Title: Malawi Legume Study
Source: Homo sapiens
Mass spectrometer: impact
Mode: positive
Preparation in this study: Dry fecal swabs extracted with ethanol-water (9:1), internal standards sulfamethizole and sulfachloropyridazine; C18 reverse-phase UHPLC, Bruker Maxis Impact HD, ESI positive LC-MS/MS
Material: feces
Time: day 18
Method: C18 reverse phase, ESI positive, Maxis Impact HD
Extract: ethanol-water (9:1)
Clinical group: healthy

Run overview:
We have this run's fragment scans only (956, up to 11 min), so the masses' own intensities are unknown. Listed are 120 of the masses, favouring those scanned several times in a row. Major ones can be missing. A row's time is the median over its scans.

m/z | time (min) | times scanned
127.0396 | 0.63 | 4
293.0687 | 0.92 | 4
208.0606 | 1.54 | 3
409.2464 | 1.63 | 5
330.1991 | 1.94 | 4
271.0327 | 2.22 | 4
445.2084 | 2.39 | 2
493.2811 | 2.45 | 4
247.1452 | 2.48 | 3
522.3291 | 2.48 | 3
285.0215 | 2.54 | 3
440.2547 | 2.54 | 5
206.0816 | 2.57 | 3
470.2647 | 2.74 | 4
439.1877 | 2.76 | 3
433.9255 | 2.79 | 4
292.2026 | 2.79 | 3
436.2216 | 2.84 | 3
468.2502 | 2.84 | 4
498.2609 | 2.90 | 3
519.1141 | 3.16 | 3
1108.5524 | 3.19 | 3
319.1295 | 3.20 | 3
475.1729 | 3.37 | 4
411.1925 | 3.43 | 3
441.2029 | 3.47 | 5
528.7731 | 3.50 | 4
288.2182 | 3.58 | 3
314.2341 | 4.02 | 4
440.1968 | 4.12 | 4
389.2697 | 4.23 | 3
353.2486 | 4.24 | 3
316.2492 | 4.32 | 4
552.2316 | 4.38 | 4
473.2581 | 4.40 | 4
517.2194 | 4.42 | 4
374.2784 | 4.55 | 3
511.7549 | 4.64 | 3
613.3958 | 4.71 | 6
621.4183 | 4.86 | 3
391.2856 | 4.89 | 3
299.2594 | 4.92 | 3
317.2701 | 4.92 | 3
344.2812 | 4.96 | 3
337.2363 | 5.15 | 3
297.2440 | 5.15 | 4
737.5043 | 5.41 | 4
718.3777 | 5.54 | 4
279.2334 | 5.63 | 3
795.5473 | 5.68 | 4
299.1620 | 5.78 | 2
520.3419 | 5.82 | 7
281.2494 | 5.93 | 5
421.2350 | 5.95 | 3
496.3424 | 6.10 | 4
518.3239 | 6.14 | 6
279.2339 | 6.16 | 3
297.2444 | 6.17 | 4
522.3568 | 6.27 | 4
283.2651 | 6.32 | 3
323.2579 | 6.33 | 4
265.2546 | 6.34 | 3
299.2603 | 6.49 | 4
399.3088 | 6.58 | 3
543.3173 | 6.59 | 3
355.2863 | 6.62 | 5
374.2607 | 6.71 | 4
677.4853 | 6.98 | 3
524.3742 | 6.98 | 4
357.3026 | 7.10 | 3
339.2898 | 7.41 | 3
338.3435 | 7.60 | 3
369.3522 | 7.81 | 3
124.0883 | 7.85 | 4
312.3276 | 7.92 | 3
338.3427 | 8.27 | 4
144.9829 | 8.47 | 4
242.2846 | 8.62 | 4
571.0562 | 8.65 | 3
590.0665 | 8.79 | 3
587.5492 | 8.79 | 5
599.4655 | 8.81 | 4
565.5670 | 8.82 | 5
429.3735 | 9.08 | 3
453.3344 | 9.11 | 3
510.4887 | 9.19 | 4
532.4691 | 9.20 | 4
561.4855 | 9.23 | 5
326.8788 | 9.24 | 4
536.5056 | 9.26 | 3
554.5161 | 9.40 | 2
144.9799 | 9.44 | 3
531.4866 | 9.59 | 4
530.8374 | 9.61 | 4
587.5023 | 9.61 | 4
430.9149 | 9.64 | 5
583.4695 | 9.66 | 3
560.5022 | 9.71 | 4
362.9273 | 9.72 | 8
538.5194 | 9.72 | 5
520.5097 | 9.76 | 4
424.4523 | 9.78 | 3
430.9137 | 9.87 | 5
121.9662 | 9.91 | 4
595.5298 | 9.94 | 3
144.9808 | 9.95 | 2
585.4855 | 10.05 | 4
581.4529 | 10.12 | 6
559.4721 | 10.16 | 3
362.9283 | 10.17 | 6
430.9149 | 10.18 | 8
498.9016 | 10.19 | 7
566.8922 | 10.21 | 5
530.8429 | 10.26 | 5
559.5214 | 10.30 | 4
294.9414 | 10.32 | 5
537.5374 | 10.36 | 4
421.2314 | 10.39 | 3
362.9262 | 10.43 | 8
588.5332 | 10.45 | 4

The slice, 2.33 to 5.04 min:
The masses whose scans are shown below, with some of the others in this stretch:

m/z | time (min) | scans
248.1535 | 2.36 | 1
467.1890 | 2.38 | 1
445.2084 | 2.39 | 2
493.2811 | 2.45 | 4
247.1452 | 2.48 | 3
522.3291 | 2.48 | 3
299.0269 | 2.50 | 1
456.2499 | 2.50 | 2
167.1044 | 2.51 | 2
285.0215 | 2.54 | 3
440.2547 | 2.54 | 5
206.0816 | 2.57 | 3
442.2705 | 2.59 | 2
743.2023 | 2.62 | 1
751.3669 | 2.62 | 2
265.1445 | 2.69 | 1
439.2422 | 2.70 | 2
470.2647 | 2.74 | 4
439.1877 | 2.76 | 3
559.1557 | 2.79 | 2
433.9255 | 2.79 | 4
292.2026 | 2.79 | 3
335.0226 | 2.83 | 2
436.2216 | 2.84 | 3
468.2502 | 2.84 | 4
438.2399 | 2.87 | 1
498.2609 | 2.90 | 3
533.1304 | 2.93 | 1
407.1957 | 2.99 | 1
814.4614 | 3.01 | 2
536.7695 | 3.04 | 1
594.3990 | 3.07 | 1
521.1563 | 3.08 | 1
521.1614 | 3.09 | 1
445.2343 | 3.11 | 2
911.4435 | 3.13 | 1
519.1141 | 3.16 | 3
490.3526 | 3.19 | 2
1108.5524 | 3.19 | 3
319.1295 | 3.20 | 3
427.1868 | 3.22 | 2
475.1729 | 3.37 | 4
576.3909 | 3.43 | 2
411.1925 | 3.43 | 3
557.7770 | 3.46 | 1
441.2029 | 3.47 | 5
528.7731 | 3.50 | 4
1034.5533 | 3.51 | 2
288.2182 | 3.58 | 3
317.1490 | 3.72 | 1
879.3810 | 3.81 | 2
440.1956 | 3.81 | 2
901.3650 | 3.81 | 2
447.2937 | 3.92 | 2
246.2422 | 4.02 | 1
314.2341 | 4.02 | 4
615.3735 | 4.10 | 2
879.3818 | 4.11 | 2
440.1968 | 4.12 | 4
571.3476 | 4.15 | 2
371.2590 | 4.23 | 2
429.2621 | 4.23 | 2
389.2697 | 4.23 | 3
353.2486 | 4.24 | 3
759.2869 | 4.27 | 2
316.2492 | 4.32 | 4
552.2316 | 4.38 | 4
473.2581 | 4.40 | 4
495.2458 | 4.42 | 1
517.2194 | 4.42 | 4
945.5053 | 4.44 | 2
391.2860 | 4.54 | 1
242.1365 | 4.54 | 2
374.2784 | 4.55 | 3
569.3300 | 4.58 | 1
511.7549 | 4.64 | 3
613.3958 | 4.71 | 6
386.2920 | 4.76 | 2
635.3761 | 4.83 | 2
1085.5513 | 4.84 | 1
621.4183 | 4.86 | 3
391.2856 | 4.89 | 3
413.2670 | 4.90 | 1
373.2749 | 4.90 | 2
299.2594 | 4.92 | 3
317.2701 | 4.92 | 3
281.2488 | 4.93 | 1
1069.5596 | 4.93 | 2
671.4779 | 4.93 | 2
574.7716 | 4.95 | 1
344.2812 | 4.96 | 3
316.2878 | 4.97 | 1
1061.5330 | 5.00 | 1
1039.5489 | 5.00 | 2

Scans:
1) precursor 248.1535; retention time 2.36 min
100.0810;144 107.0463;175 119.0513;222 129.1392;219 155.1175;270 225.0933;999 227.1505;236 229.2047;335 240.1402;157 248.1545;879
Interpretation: Low-mass fragments fit 129.1392 C7H17N2+. Formula: undetermined. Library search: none.

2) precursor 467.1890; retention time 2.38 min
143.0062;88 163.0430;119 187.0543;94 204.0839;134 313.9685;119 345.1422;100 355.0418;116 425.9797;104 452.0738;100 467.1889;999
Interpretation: Composition C21H32NaO10+; not identified further. Another ion of the same compound would help confirm this.

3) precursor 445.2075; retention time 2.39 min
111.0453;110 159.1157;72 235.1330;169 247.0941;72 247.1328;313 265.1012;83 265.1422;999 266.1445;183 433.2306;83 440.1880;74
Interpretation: [M+H]+ of C21H32O10; probably dihydrophaseic acid 4-O-glucoside, CC(C=CC1(O)C2(C)COC1(C)CC(OC1OC(CO)C(O)C(O)C1O)C2)=CC(=O)O or a near isomer. Likely class: Prenol lipids.
Fragment ions: 265.1422 C15H21O4+ | 247.1328 C15H19O3+ | 235.1330 C14H19O3+

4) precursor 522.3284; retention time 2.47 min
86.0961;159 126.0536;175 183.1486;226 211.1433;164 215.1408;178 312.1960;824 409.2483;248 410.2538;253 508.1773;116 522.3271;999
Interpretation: Ion C26H44N5O6+, likely [M+H]+ of C26H43N5O6; structure open. Likely class: Polypeptides. This scan alone may not settle the call.
Structure candidates for C26H43N5O6 [M+H]+, most likely first: CCC(C)C(N)C(=O)N1CCCC1C(=O)N1CCCC1C(=O)N1CCCC1C(=O)NC(C(=O)O)C(C)C (in silico) 7% | CC(C)CC(N)C(=O)N1CCCC1C(=O)N1CCCC1C(=O)N1CCCC1C(=O)NC(C(=O)O)C(C)C (in silico) 6% | other 87%
Fragment ions: 522.3271 C26H44N5O6+ precursor | 409.2483 C25H33N2O3+ | 312.1960 C20H26NO2+ | 215.1408 C13H17N3+• | 211.1433 C11H19N2O2+ | 183.1486 C10H19N2O+ | 126.0536 C4H6N4O+• | 86.0961 C5H12N+

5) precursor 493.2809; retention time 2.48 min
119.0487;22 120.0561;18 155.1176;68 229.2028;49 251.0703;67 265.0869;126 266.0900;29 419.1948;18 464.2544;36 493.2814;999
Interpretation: [M+H]+ of C28H36N4O4; a weak lead is O=C1C2c3cc(ccc3OC2c2ccc(O)cc2)C2CC(O)=NCCCN1CCCCNCCCN2 or something close to it.
Structure candidates for C28H36N4O4 [M+H]+, most likely first: O=C1C2c3cc(ccc3OC2c2ccc(O)cc2)C2CC(O)=NCCCN1CCCCNCCCN2 35% | O=C1CC2NCCCNCCCCN(CCCN1)C(=O)C=Cc1ccc(O)c(c1)Oc1ccc2cc1 12% | O=C1CC2NCCCNCCCCN(CCCN1)C(=O)C1c3c(cccc32)OC1c1ccc(O)cc1 11% | O=C1CC2NCCCCNCCCN(CCCN1)C(=O)C1c3cc2ccc3OC1c1ccc(O)cc1 6% | other 36%
Fragment ions: 493.2814 C28H37N4O4+ precursor | 464.2544 C27H34N3O4+ loss of CH3N | 419.1948 C25H27N2O4+ loss of C3H10N2 | 265.0869 C17H13O3+ | 251.0703 C16H11O3+ | 229.2028 C11H25N4O+ | 155.1176 C8H15N2O+ | 120.0561 C6H6N3+ | 119.0487 C8H7O+

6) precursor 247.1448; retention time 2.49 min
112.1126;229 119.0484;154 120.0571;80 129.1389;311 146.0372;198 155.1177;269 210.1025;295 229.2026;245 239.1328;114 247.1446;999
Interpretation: Ion formula probably C14H19N2O2+. This scan alone may not settle the call.

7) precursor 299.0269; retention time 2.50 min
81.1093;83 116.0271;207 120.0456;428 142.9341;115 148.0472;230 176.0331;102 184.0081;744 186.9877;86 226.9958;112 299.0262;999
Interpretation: Ion C10H11N4O3S2+, likely [M+H]+ of C10H10N4O3S2; structure open.

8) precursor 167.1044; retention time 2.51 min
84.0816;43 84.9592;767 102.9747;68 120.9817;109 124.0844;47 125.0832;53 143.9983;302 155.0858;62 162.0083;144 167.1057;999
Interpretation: Reads as inorganic or metal-containing ion. This scan alone may not settle the call.

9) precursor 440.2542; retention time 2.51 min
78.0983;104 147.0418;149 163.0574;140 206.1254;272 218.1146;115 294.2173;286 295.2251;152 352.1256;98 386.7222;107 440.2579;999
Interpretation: Composition C25H34N3O4+; not identified further. This scan alone may not settle the call.

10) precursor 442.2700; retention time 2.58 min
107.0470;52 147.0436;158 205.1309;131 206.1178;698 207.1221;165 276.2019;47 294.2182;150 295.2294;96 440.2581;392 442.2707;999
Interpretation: Ion formula probably C25H36N3O4+. This scan alone may not settle the call.
Fragment ions: 442.2707 C25H36N3O4+ precursor | 295.2294 C21H29N+• | 294.2182 C16H28N3O2+ | 206.1178 C12H16NO2+ | 147.0436 C9H7O2+

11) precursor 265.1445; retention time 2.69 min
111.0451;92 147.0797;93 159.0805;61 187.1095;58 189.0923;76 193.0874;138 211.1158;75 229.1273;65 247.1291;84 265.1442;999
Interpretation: Ion C15H21O4+, likely [M+H]+ of C15H20O4; structure open.

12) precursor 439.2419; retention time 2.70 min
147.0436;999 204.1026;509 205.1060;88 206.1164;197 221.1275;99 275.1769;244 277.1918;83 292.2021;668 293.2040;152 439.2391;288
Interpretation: Ion formula probably C25H32N3O4+. The selected precursor is its M+1 isotope peak.

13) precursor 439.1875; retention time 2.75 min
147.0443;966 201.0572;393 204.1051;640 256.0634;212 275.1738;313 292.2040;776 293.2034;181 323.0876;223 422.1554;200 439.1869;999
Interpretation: Ion formula probably C24H27N2O6+. This scan alone may not settle the call.

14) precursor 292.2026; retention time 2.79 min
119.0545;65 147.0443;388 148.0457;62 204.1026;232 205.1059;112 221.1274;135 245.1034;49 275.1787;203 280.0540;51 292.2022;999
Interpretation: Ion formula probably C16H26N3O2+. May be an in-source fragment.
Fragment ions: 292.2022 C16H26N3O2+ precursor | 221.1274 C12H17N2O2+ loss of C4H9N | 204.1026 C12H14NO2+ loss of C4H12N2 | 147.0443 C9H7O2+

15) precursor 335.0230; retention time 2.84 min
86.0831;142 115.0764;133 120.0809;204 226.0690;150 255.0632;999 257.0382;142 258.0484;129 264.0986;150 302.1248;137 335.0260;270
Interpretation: Low-mass fragments fit 120.0809 C8H10N+, 115.0764 C6H11O2+. Possible markers: 120.0809 (phenylalanine immonium). Formula: undetermined. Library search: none.

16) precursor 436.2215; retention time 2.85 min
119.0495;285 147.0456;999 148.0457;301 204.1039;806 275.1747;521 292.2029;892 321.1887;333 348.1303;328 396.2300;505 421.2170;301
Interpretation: Composition C25H30N3O4+; not identified further. This scan alone may not settle the call.

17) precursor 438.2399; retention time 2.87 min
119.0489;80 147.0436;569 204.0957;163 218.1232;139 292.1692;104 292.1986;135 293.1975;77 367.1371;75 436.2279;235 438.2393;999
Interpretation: Ion C25H32N3O4+, likely [M+H]+ of C25H31N3O4; structure open.

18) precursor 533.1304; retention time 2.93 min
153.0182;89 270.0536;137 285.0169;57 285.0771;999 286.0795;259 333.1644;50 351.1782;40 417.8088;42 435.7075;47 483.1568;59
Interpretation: Ion C25H25O13+, likely [M+H]+ of C25H24O13; structure open.
Fragment ions: 285.0771 C16H13O5+ | 270.0536 C15H10O5+• | 153.0182 C7H5O4+

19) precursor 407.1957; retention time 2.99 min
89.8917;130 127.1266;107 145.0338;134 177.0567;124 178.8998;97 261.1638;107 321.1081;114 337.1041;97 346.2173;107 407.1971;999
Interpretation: Ion formula probably C22H28N2NaO4+. Another ion of the same compound would help confirm this.

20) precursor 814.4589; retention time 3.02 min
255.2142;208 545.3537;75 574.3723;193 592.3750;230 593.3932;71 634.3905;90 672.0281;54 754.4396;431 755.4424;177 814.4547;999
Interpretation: Mass differences fit C2H4O2 to 754.4396, C6H12O6 to 634.3905. Formula: undetermined. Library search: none.

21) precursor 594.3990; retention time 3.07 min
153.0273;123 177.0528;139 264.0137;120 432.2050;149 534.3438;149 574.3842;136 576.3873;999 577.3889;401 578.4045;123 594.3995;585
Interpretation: Composition C33H56NO8+; not identified further. This scan alone may not settle the call.

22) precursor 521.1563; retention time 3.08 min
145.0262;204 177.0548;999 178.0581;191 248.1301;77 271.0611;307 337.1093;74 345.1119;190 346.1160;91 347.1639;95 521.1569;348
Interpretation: Ion C24H29N2O9S+, likely [M+H]+ of C24H28N2O9S; structure open. This scan alone may not settle the call.
Fragment ions: 521.1569 C24H29N2O9S+ precursor | 248.1301 C11H22NO3S+ | 177.0548 C10H9O3+

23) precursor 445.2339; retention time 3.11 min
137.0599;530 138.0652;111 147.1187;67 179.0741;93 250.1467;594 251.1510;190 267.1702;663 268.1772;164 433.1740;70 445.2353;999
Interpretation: Ion C24H33N2O6+, likely [M+H]+ of C24H32N2O6; structure open.
Structure candidates for C24H32N2O6 [M+H]+, most likely first: JBIR-94, COc1cc(CCC(=O)NCCCCNC(=O)CCc2ccc(O)c(OC)c2)ccc1O 39% | other 61%
Fragment ions: 445.2353 C24H33N2O6+ precursor | 268.1772 C11H26NO6+ | 267.1702 C14H23N2O3+ | 250.1467 C17H18N2+• | 179.0741 C13H9N+• | 137.0599 C8H9O2+

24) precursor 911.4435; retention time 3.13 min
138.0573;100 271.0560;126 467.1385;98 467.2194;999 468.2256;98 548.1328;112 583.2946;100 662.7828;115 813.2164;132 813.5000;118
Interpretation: Appears at about the same time as scan 23, and the two masses fit one molecule, C24H32N2O6, as [M+H]+ there and [2M+Na]+ here. Tentatively JBIR-94, COc1cc(CCC(=O)NCCCCNC(=O)CCc2ccc(O)c(OC)c2)ccc1O (C24H32N2O6, [2M+Na]+). Likely class: Phenols. Another ion of the same compound would help confirm this.

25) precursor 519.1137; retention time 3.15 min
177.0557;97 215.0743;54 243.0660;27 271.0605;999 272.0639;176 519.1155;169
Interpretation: [M+H]+ of C24H22O13; probably O=C(O)CC(=O)OCC1OC(Oc2cc(O)c3c(=O)cc(-c4ccc(O)cc4)oc3c2)C(O)C(O)C1O or a near isomer.
Fragment ions: 519.1155 C24H23O13+ precursor | 271.0605 C15H11O5+ | 177.0557 C10H9O3+

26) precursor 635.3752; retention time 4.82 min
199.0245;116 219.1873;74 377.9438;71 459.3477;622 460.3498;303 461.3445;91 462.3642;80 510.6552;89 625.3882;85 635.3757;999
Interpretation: Ion formula probably C33H56NaO10+. This scan alone may not settle the call.
Fragment ions: 635.3757 C33H56NaO10+ precursor | 461.3445 C32H45O2+ | 199.0245 C8H7O6+

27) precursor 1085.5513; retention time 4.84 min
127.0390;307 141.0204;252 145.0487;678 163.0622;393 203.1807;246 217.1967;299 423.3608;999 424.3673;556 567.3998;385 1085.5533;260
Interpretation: Ion C54H85O22+, likely [M+H]+ of C54H84O22; structure open. This scan alone may not settle the call.
Structure candidates for C54H84O22 [M+H]+, most likely first: CC1=C(O)C(=O)CC(OC2CC(C)(C)CC3C4=CCC5C6(C)CCC(OC7OC(C(=O)O)C(O)C(O)C7OC7OC(CO)C(O)C(O)C7OC7OC(CO)C(O)C(O)C7O)C(C)(CO)C6CCC5(C)C4(C)CCC23C)O1 42% | CC1=C(O)C(=O)CC(OC23CCC(C)(C)CC2C2=CCC4C5(C)CCC(OC6OC(C(=O)O)C(O)C(O)C6OC6OC(CO)C(O)C(O)C6OC6OC(CO)C(O)C(O)C6O)C(C)(CO)C5CCC4(C)C2(C)CC3C)O1 6% | other 52%
Fragment ions: 1085.5533 C54H85O22+ precursor | 423.3608 C30H47O+ | 217.1967 C16H25+ | 203.1807 C15H23+ | 145.0487 C6H9O4+ | 127.0390 C6H7O3+

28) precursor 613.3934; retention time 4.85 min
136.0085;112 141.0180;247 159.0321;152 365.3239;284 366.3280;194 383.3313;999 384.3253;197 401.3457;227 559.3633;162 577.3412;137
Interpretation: Composition C33H57O10+; not identified further. This scan alone may not settle the call.
Structure candidates for C33H56O10 [M+H]+, most likely first: cholestane-3,7,12,25-tetrol-3-glucuronide, CC(CCCC(C)(C)O)C1CCC2C3C(O)CC4CC(OC5OC(C(=O)O)C(O)C(O)C5O)CCC4(C)C3CC(O)C12C 12% | other 88%
Fragment ions: 559.3633 C33H51O7+ loss of 3 H2O | 383.3313 C27H43O+ | 366.3280 C27H42+• | 141.0180 C6H5O4+

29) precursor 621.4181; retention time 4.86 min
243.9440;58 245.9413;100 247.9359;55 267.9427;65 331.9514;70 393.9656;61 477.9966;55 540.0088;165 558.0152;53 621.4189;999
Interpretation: Ion formula probably C30H62NaO11+. Another ion of the same compound would help confirm this.

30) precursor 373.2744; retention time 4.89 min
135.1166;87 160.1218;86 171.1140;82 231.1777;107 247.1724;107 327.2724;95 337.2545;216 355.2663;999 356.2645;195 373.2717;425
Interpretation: Composition C24H37O3+; not identified further.

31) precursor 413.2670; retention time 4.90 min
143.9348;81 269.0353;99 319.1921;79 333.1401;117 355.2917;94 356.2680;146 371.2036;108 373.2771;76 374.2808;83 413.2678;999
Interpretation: Ion formula probably C24H38NaO4+.

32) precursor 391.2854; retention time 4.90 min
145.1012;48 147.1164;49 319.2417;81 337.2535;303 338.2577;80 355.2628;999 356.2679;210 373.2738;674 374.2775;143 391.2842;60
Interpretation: [M+H-H2O]+ of C24H40O5; probably cholic acid, CC(CCC(=O)O)C1CCC2C3C(O)CC4CC(O)CCC4(C)C3CC(O)C12C or a near isomer. Likely class: Steroids and steroid derivatives.
Fragment ions: 391.2842 C24H39O4+ precursor | 373.2738 C24H37O3+ loss of H2O | 355.2628 C24H35O2+ loss of 2 H2O | 337.2535 C24H33O+ loss of 3 H2O | 319.2417 C24H31+ | 147.1164 C11H15+ | 145.1012 C11H13+

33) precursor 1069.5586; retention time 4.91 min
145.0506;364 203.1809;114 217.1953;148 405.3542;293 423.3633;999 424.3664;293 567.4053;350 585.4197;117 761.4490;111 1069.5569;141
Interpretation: [M+H]+ of C54H84O21; a weak lead is Soyasaponin bg, CC1=C(O)C(=O)CC(OC2CC(C)(C)CC3C4=CCC5C6(C)CCC(OC7OC(C(=O)O)C(O)C(O)C7OC7OC(CO)C(O)C(O)C7OC7OC(C)C(O)C(O)C7O)C(C)(CO)C6CCC5(C)C4(C)CCC23C)O1 or something close to it.
Fragment ions: 1069.5569 C54H85O21+ precursor | 423.3633 C30H47O+ | 405.3542 C30H45+ | 217.1953 C16H25+ | 203.1809 C15H23+ | 145.0506 C6H9O4+

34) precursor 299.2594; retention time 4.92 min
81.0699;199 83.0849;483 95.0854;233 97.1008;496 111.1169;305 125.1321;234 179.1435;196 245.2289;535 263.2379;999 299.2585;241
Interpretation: Composition C18H35O3+; not identified further.
Fragment ions: 299.2585 C18H35O3+ precursor | 263.2379 C18H31O+ loss of 2 H2O | 125.1321 C9H17+ | 111.1169 C8H15+ | 97.1008 C7H13+ | 95.0854 C7H11+ | 83.0849 C6H11+ | 81.0699 C6H9+

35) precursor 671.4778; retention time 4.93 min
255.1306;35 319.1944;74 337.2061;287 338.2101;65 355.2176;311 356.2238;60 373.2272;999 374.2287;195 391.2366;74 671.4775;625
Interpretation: Candidate ion formulas, none certain: C36H68N2O7P+, score 0.17. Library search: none.

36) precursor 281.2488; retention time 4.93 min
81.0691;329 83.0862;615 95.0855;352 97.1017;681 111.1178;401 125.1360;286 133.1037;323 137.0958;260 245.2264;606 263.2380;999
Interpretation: Ion C18H33O2+, likely [M+H]+ of C18H32O2; structure open.

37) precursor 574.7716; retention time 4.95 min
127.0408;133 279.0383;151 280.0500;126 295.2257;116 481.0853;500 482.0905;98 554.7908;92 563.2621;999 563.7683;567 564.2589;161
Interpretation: Formula: undetermined. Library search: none.

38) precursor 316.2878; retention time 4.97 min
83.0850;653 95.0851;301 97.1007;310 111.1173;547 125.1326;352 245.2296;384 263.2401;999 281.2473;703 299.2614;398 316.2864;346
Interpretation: Composition C18H38NO3+; not identified further. This scan alone may not settle the call.

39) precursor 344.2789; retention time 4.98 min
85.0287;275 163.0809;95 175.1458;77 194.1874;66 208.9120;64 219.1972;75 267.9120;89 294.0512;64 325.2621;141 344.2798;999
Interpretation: Composition C19H38NO4+; not identified further. This scan alone may not settle the call.

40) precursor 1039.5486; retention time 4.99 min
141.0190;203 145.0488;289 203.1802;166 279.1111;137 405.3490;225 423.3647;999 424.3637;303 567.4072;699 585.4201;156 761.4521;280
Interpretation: [M+H]+ of C53H82O20; probably 3-Rha(1-2)Ara(1-2)GluA-22-DDMP Soyasaponenol B (NMR), CC1=C(O)C(=O)CC(OC2CC(C)(C)CC3C4=CCC5C6(C)CCC(OC7OC(C(=O)O)C(O)C(O)C7OC7OCC(O)C(O)C7OC7OC(C)C(O)C(O)C7O)C(C)(CO)C6CCC5(C)C4(C)CCC23C)O1 or a near isomer. Likely class: Organooxygen compounds.
Fragment ions: 585.4201 C29H61O11+ | 423.3647 C30H47O+ | 203.1802 C15H23+ | 145.0488 C6H9O4+ | 141.0190 C6H5O4+

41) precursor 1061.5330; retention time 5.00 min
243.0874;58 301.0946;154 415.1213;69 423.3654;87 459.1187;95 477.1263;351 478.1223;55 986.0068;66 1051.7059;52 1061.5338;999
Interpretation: Elutes with scan 40, and together they fit one molecule, C53H82O20, as [M+H]+ there and [M+Na]+ here. The ion is then C53H82NaO20+.

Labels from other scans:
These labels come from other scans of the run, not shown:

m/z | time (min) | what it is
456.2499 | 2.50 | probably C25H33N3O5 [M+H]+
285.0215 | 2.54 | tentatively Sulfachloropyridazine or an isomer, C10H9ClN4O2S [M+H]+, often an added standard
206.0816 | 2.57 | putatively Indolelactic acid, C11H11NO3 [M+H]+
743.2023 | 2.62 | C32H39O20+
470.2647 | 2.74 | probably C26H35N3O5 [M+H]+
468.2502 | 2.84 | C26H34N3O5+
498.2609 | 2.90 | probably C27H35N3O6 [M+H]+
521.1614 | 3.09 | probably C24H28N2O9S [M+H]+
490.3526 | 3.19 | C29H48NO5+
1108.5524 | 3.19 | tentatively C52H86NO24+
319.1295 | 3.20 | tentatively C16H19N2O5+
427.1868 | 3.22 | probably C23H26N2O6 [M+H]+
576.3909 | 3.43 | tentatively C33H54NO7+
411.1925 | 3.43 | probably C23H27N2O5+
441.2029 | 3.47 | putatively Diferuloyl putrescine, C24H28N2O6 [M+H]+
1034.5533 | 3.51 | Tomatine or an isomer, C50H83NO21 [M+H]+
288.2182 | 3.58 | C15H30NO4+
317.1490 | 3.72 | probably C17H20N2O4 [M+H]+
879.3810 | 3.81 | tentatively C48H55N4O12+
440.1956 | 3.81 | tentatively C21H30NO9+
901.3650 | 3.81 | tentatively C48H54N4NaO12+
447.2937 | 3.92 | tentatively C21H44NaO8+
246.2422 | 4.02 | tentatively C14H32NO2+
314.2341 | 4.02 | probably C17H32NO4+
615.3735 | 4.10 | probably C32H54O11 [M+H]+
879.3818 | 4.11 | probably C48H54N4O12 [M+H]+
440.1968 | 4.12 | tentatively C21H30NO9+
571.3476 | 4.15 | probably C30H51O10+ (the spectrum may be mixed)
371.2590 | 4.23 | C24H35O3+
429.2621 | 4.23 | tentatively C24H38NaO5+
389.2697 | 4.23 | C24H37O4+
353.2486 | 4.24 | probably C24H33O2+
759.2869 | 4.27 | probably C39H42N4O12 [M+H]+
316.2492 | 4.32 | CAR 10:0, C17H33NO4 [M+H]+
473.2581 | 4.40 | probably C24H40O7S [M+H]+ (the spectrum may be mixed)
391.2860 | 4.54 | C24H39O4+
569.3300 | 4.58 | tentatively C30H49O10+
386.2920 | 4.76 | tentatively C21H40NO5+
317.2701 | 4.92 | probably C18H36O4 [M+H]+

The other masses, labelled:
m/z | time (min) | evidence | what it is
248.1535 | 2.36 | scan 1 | not assigned
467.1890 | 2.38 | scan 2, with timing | probably [M+Na]+ of the molecule that gives 445.2084 (likely dihydrophaseic acid 4-O-glucoside or an isomer)
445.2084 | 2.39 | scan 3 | likely dihydrophaseic acid 4-O-glucoside or an isomer, C21H32O10 [M+H]+
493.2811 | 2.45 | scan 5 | tentatively O=C1C2c3cc(ccc3OC2c2ccc(O)cc2)C2CC(O)=NCCCN1CCCCNCCCN2 or an isomer, C28H36N4O4 [M+H]+
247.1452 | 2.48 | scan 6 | tentatively C14H19N2O2+
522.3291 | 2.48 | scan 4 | probably C26H43N5O6 [M+H]+
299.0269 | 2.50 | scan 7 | probably C10H10N4O3S2 [M+H]+
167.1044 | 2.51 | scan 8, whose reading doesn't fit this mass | not assigned
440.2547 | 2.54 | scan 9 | probably C25H34N3O4+
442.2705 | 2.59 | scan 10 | tentatively C25H36N3O4+
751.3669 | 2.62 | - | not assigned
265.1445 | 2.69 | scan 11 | probably C15H20O4 [M+H]+
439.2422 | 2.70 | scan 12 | perhaps an isotope peak of C25H32N3O4+
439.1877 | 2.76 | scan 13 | tentatively C24H27N2O6+
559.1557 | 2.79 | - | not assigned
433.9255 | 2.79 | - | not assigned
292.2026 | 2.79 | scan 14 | tentatively C16H26N3O2+
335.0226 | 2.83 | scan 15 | not assigned
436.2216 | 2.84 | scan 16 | probably C25H30N3O4+
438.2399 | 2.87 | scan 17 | probably C25H31N3O4 [M+H]+
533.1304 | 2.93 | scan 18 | probably C25H24O13 [M+H]+
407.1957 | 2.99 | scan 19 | tentatively C22H28N2NaO4+
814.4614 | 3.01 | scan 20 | not assigned
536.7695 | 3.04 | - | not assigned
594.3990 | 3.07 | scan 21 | probably C33H56NO8+
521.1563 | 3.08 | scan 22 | probably C24H28N2O9S [M+H]+
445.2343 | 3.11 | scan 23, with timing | probably [M+H]+ of the molecule that gives 911.4435 (tentatively JBIR-94)
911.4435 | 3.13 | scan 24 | tentatively JBIR-94, C24H32N2O6 [2M+Na]+
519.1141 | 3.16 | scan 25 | likely O=C(O)CC(=O)OCC1OC(Oc2cc(O)c3c(=O)cc(-c4ccc(O)cc4)oc3c2)C(O)C(O)C1O or an isomer, C24H22O13 [M+H]+
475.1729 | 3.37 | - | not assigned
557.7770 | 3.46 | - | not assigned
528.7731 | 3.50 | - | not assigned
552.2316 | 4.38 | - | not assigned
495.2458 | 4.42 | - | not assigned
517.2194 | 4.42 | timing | probably [M+2Na-H]+ of the molecule that gives 473.2581 (C24H40O7S)
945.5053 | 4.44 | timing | probably [2M+H]+ of the molecule that gives 473.2581 (C24H40O7S)
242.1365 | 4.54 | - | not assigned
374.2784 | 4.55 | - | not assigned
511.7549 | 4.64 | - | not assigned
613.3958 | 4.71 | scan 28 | probably C33H57O10+
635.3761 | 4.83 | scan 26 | tentatively C33H56NaO10+
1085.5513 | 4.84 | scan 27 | probably C54H84O22 [M+H]+
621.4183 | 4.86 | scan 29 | tentatively C30H62NaO11+
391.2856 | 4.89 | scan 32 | likely cholic acid or an isomer, C24H40O5 [M+H-H2O]+
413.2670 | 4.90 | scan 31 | tentatively C24H38NaO4+
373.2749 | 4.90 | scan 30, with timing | probably [M+H-2H2O]+ of the molecule that gives 391.2856 (likely cholic acid or an isomer)
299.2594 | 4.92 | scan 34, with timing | probably [M+H-H2O]+ of the molecule that gives 317.2701 (C18H36O4)
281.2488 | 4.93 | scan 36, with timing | probably [M+H-2H2O]+ of the molecule that gives 317.2701 (C18H36O4)
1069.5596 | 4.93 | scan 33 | tentatively Soyasaponin bg or an isomer, C54H84O21 [M+H]+
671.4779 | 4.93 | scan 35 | not assigned
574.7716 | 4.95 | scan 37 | not assigned
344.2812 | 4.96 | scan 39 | probably C19H38NO4+
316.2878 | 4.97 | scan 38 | probably C18H38NO3+
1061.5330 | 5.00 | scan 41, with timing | probably [M+Na]+ of the molecule that gives 1039.5489 (C53H82O20)
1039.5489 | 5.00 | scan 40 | likely 3-Rha(1-2)Ara(1-2)GluA-22-DDMP Soyasaponenol B (NMR) or an isomer, C53H82O20 [M+H]+

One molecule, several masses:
- At 2.39 min, 2 masses probably come from one molecule, likely dihydrophaseic acid 4-O-glucoside or an isomer (C21H32O10): 445.2084 [M+H]+ and 467.1890 [M+Na]+.
- At 3.13 min, 2 masses probably come from one molecule, tentatively JBIR-94 (C24H32N2O6): 911.4435 [2M+Na]+ and 445.2343 [M+H]+.
- At 4.40 min, 3 masses probably come from one molecule, C24H40O7S: 473.2581 [M+H]+, 517.2194 [M+2Na-H]+ and 945.5053 [2M+H]+.
- At 4.89 min, 2 masses probably come from one molecule, likely cholic acid or an isomer (C24H40O5): 391.2856 [M+H-H2O]+ and 373.2749 [M+H-2H2O]+.
- At 4.92 min, 3 masses probably come from one molecule, C18H36O4: 317.2701 [M+H]+, 299.2594 [M+H-H2O]+ and 281.2488 [M+H-2H2O]+.
- At 5.00 min, 2 masses probably come from one molecule, likely 3-Rha(1-2)Ara(1-2)GluA-22-DDMP Soyasaponenol B (NMR) or an isomer (C53H82O20): 1039.5489 [M+H]+ and 1061.5330 [M+Na]+.